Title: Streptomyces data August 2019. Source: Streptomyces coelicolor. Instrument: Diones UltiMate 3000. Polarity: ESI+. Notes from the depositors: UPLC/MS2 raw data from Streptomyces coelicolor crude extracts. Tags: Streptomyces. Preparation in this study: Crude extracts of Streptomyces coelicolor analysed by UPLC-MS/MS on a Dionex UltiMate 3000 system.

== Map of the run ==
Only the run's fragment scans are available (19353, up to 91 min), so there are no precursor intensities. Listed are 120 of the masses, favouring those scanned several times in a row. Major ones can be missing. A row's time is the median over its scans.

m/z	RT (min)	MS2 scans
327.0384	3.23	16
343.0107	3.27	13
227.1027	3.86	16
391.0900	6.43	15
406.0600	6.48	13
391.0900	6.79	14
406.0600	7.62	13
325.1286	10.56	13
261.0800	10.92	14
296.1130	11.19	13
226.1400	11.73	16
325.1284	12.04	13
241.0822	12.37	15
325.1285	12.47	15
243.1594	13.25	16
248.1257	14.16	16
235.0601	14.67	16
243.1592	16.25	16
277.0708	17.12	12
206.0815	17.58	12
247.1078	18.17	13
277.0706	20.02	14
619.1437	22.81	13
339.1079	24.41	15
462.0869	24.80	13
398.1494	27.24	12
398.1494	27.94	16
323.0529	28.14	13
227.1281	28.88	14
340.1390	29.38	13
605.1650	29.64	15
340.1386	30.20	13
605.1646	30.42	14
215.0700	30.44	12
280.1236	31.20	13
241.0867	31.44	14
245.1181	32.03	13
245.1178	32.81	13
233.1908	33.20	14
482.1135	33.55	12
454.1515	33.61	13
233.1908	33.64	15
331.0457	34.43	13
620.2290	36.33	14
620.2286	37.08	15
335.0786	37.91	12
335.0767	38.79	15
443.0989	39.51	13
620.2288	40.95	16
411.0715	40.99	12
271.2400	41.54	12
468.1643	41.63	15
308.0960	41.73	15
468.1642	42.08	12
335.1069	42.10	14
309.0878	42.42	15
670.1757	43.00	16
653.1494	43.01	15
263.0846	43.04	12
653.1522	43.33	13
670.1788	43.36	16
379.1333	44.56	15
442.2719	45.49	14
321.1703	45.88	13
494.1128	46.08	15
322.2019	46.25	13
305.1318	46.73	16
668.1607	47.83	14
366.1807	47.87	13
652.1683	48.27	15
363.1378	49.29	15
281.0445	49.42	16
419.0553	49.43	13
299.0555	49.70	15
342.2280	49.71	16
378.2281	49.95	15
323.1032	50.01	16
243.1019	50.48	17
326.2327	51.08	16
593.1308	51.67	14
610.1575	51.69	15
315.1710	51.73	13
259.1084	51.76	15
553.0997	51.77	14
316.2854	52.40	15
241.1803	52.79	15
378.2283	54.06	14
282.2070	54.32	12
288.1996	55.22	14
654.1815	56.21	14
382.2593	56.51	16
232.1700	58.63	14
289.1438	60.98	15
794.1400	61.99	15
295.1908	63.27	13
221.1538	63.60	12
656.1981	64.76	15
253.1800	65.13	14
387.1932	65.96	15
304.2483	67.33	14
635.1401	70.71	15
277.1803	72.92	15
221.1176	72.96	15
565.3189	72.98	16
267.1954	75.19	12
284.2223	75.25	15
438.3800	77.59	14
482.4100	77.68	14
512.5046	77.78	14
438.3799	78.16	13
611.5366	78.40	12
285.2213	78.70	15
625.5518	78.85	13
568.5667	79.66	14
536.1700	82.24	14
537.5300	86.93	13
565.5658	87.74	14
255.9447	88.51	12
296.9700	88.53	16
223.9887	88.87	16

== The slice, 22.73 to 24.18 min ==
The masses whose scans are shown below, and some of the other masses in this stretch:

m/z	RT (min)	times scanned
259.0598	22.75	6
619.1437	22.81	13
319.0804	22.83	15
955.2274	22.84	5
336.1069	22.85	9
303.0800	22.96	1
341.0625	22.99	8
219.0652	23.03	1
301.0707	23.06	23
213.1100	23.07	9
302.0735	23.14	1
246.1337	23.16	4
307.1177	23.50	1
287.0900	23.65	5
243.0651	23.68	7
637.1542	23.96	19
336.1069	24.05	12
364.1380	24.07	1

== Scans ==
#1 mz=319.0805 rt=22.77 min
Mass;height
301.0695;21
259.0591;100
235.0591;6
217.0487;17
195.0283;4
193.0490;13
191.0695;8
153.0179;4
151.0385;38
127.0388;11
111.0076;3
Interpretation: [M+H]+, C16H14O7, Cc1cc(O)cc2c1C(=O)CC(O)(Cc1cc(=O)cc(O)o1)O2, Octoketide 4b [level 2]. Compound class: Organoheterocyclic compounds > Benzopyrans.
Peaks: 301.0695 C16H13O6+; 259.0591 C14H11O5+; 217.0487 C12H9O4+; 195.0283 C9H7O5+; 193.0490 C10H9O4+; 191.0695 C11H11O3+; 153.0179 C7H5O4+; 151.0385 C8H7O3+; 127.0388 C6H7O3+; 111.0076 C5H3O3+

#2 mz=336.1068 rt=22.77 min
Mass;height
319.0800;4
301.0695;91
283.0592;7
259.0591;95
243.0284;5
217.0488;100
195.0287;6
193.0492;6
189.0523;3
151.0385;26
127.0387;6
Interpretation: Tentatively SEK-4b, Cc1cc(O)cc2c1C(=O)CC(O)(Cc1cc(O)cc(=O)o1)O2 (C16H14O7, [M+NH4]+). (p = 0.69). Class: Benzopyrans.
Peaks: 301.0695 C16H13O6+; 283.0592 C16H11O5+; 259.0591 C14H11O5+; 243.0284 C13H7O5+; 217.0488 C12H9O4+; 195.0287 C9H7O5+; 193.0492 C10H9O4+; 151.0385 C8H7O3+; 127.0387 C6H7O3+
Ranked candidates for C16H14O7 [M+NH4]+: SEK-4b, Cc1cc(O)cc2c1C(=O)CC(O)(Cc1cc(O)cc(=O)o1)O2: 69%; CC1(O)CC(=O)c2c(Cc3cc(O)cc(=O)o3)cc(O)cc2O1: 4%; none of these: 27%

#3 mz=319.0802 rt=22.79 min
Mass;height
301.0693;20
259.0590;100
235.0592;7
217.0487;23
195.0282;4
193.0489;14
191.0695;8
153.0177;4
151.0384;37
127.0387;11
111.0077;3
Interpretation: C16H14O7, seen as [M+H]+. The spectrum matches Octoketide 4b, Cc1cc(O)cc2c1C(=O)CC(O)(Cc1cc(=O)cc(O)o1)O2 (MSI level 2). Belongs to Benzopyrans.
Peaks: 301.0693 C16H13O6+; 259.0590 C14H11O5+; 217.0487 C12H9O4+; 195.0282 C9H7O5+; 193.0489 C10H9O4+; 191.0695 C11H11O3+; 153.0177 C7H5O4+; 151.0384 C8H7O3+; 127.0387 C6H7O3+; 111.0077 C5H3O3+

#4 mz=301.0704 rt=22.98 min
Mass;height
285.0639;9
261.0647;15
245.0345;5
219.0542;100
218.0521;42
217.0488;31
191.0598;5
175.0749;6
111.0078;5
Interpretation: Tentative composition C16H13O6+. Possibly formed in the source. Much of the strong signal is not assigned to this ion.

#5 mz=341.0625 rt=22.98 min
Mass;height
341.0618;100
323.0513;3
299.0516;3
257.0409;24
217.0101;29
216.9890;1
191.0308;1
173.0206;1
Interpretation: Tentatively SEK-4b, Cc1cc(O)cc2c1C(=O)CC(O)(Cc1cc(O)cc(=O)o1)O2 (C16H14O7, [M+Na]+). (p = 0.67).
Peaks: 341.0618 precursor; 323.0513 C16H12NaO6+; 299.0516 C14H12NaO6+; 257.0409 C12H10NaO5+; 217.0101 C9H6NaO5+
Ranked candidates for C16H14O7 [M+Na]+: SEK-4b, Cc1cc(O)cc2c1C(=O)CC(O)(Cc1cc(O)cc(=O)o1)O2: 67%; none of these: 33%

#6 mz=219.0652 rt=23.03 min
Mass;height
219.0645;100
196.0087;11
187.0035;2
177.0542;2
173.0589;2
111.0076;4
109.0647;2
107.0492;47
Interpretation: Likely formula C12H10O4 ([M+H]+, ion C12H11O4+). (p = 0.93).
Peaks: 219.0645 precursor; 177.0542 C10H9O3+; 173.0589 C11H9O2+; 111.0076 C5H3O3+; 107.0492 C7H7O+

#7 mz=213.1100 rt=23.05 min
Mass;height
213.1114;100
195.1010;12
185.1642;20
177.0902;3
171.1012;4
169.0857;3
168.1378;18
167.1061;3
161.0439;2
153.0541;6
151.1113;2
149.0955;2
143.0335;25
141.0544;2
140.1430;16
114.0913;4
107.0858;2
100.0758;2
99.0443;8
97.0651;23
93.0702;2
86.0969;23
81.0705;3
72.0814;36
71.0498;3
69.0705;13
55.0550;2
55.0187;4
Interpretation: Fragments with one fitting formula: 72.0814 C4H10N+, 71.0498 C4H7O+, 69.0705 C5H9+, 55.0550 C4H7+. Formula: undetermined. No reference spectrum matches.

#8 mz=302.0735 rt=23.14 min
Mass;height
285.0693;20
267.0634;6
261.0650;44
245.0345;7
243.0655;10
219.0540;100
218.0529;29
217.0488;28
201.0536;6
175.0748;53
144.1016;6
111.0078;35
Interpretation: Ion formula C16H13O6+; adduct and structure open. The selected precursor is its M+1 isotope peak.

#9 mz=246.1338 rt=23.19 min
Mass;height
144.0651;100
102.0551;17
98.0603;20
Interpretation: Likely formula C11H19NO5 ([M+H]+, ion C11H20NO5+). (p = 0.99). Class: Carboxylic acids and derivatives.
Peaks: 144.0651 C6H10NO3+; 102.0551 C4H8NO2+; 98.0603 C5H8NO+

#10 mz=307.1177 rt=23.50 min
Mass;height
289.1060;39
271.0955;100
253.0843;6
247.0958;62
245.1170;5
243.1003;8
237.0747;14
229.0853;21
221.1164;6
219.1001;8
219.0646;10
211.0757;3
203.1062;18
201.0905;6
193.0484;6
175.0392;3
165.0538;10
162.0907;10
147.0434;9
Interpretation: Likely formula C16H18O6 ([M+H]+, ion C16H19O6+). (p = 0.94).
Peaks: 289.1060 C16H17O5+; 271.0955 C16H15O4+; 253.0843 C16H13O3+; 247.0958 C14H15O4+; 245.1170 C15H17O3+; 243.1003 C15H15O3+; 237.0747 C12H13O5+; 229.0853 C14H13O3+; 221.1164 C13H17O3+; 219.1001 C13H15O3+; 219.0646 C12H11O4+; 203.1062 C13H15O2+; 201.0905 C13H13O2+; 193.0484 C10H9O4+; 165.0538 C9H9O3+; 147.0434 C9H7O2+

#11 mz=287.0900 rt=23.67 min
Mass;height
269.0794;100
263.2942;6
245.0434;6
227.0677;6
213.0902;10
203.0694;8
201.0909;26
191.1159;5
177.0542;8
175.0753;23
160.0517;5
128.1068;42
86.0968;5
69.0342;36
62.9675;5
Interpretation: Losses from the precursor: H2O to 269.0794, C2H2O3 to 213.0902. Fragments with one fitting formula: 69.0342 C4H5O+. Formula: undetermined. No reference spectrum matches.

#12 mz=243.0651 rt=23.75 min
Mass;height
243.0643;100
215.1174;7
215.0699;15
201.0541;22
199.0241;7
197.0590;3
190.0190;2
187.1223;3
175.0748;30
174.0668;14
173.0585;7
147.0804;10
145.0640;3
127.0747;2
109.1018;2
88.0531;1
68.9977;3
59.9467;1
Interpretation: Ion formula C14H11O4+; adduct and structure open. (p = 1.00).
Peaks: 243.0643 precursor; 215.0699 C13H11O3+; 201.0541 C12H9O3+; 197.0590 C13H9O2+; 174.0668 C11H10O2+•; 173.0585 C11H9O2+; 145.0640 C10H9O+; 68.9977 C3HO2+

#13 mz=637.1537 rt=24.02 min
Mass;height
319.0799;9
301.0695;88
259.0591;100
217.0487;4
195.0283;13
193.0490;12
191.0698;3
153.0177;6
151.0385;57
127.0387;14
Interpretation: Tentative composition C32H29O14+. (p = 0.89).
Peaks: 319.0799 C16H15O7+; 301.0695 C16H13O6+; 259.0591 C14H11O5+; 217.0487 C12H9O4+; 195.0283 C9H7O5+; 193.0490 C10H9O4+; 153.0177 C7H5O4+; 151.0385 C8H7O3+; 127.0387 C6H7O3+

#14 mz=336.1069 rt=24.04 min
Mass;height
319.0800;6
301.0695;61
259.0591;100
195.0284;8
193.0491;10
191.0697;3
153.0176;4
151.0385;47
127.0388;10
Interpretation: [M+NH4]+ of C16H14O7, probably SEK-4b, Cc1cc(O)cc2c1C(=O)CC(O)(Cc1cc(O)cc(=O)o1)O2. (p = 0.71). Class: Benzopyrans.
Peaks: 319.0800 C16H15O7+; 301.0695 C16H13O6+; 259.0591 C14H11O5+; 195.0284 C9H7O5+; 193.0491 C10H9O4+; 151.0385 C8H7O3+; 127.0388 C6H7O3+
Ranked candidates for C16H14O7 [M+NH4]+: SEK-4b, Cc1cc(O)cc2c1C(=O)CC(O)(Cc1cc(O)cc(=O)o1)O2: 71%; CC1(O)CC(=O)c2c(Cc3cc(O)cc(=O)o3)cc(O)cc2O1: 4%; none of these: 25%

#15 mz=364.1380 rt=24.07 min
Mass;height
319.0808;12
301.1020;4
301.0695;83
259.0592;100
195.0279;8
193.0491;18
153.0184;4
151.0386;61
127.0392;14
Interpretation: Losses from the precursor: C2H7N to 319.0808. Fragments with one fitting formula: 127.0392 C6H7O3+. Tentative formulas, best first: C18H22NO7+, score 0.43. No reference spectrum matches.

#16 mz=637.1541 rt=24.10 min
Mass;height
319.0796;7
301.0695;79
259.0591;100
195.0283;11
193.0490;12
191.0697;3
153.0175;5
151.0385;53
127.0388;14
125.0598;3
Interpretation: Tentative composition C32H29O14+. (p = 0.89).
Peaks: 319.0796 C16H15O7+; 301.0695 C16H13O6+; 259.0591 C14H11O5+; 195.0283 C9H7O5+; 193.0490 C10H9O4+; 153.0175 C7H5O4+; 151.0385 C8H7O3+; 127.0388 C6H7O3+

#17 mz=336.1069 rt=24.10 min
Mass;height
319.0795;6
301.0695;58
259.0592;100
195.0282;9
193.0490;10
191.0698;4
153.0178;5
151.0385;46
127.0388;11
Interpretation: [M+NH4]+ of C16H14O7, probably SEK-4b, Cc1cc(O)cc2c1C(=O)CC(O)(Cc1cc(O)cc(=O)o1)O2. (p = 0.71). Class: Benzopyrans.
Peaks: 319.0795 C16H15O7+; 301.0695 C16H13O6+; 259.0592 C14H11O5+; 195.0282 C9H7O5+; 193.0490 C10H9O4+; 191.0698 C11H11O3+; 153.0178 C7H5O4+; 151.0385 C8H7O3+; 127.0388 C6H7O3+
Ranked candidates for C16H14O7 [M+NH4]+: SEK-4b, Cc1cc(O)cc2c1C(=O)CC(O)(Cc1cc(O)cc(=O)o1)O2: 71%; CC1(O)CC(=O)c2c(Cc3cc(O)cc(=O)o3)cc(O)cc2O1: 4%; none of these: 25%

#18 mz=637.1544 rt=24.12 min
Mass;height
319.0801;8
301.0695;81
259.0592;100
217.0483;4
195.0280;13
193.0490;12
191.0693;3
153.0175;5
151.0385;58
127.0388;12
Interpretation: Tentative composition C32H29O14+. (p = 0.89).
Peaks: 319.0801 C16H15O7+; 301.0695 C16H13O6+; 259.0592 C14H11O5+; 195.0280 C9H7O5+; 193.0490 C10H9O4+; 153.0175 C7H5O4+; 151.0385 C8H7O3+; 127.0388 C6H7O3+

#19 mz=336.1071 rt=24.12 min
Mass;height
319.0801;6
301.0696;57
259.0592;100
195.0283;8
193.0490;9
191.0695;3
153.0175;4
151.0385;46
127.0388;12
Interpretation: [M+NH4]+ of C16H14O7, probably SEK-4b, Cc1cc(O)cc2c1C(=O)CC(O)(Cc1cc(O)cc(=O)o1)O2. (p = 0.71). Class: Benzopyrans.
Peaks: 319.0801 C16H15O7+; 301.0696 C16H13O6+; 259.0592 C14H11O5+; 195.0283 C9H7O5+; 193.0490 C10H9O4+; 153.0175 C7H5O4+; 151.0385 C8H7O3+; 127.0388 C6H7O3+
Ranked candidates for C16H14O7 [M+NH4]+: SEK-4b, Cc1cc(O)cc2c1C(=O)CC(O)(Cc1cc(O)cc(=O)o1)O2: 71%; CC1(O)CC(=O)c2c(Cc3cc(O)cc(=O)o3)cc(O)cc2O1: 4%; none of these: 25%

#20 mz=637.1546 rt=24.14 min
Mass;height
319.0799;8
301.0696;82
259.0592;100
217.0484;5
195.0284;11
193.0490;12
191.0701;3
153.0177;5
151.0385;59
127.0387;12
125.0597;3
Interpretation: Tentative composition C32H29O14+. (p = 0.89).
Peaks: 319.0799 C16H15O7+; 301.0696 C16H13O6+; 259.0592 C14H11O5+; 217.0484 C12H9O4+; 195.0284 C9H7O5+; 193.0490 C10H9O4+; 153.0177 C7H5O4+; 151.0385 C8H7O3+; 127.0387 C6H7O3+

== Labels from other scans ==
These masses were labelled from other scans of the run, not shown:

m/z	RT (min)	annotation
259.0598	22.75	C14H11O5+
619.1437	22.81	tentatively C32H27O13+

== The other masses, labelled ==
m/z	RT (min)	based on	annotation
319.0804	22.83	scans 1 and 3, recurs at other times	putatively Octoketide 4b, C16H14O7 [M+H]+ (perhaps background, or a peak's tail)
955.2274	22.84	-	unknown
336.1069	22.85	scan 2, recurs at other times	tentatively SEK-4b, C16H14O7 [M+NH4]+ (perhaps background, or a peak's tail)
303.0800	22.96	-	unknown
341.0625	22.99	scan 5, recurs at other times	tentatively SEK-4b, C16H14O7 [M+Na]+ (perhaps background, or a peak's tail)
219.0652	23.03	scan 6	probably C12H10O4 [M+H]+
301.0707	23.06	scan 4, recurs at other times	tentatively C16H13O6+ (the spectrum may be mixed) (perhaps background, or a peak's tail)
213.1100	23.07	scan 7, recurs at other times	unknown (perhaps background, or a peak's tail)
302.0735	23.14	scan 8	perhaps an isotope peak of C16H13O6+
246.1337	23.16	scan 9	probably C11H19NO5 [M+H]+
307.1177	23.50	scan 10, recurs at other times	probably C16H18O6 [M+H]+ (perhaps background, or a peak's tail)
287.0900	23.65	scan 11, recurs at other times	unknown (perhaps background, or a peak's tail)
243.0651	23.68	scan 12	C14H11O4+
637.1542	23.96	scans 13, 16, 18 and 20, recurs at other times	tentatively C32H29O14+ (perhaps background, or a peak's tail)
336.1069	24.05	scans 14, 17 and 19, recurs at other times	likely SEK-4b, C16H14O7 [M+NH4]+ (perhaps background, or a peak's tail)
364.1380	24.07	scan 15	unknown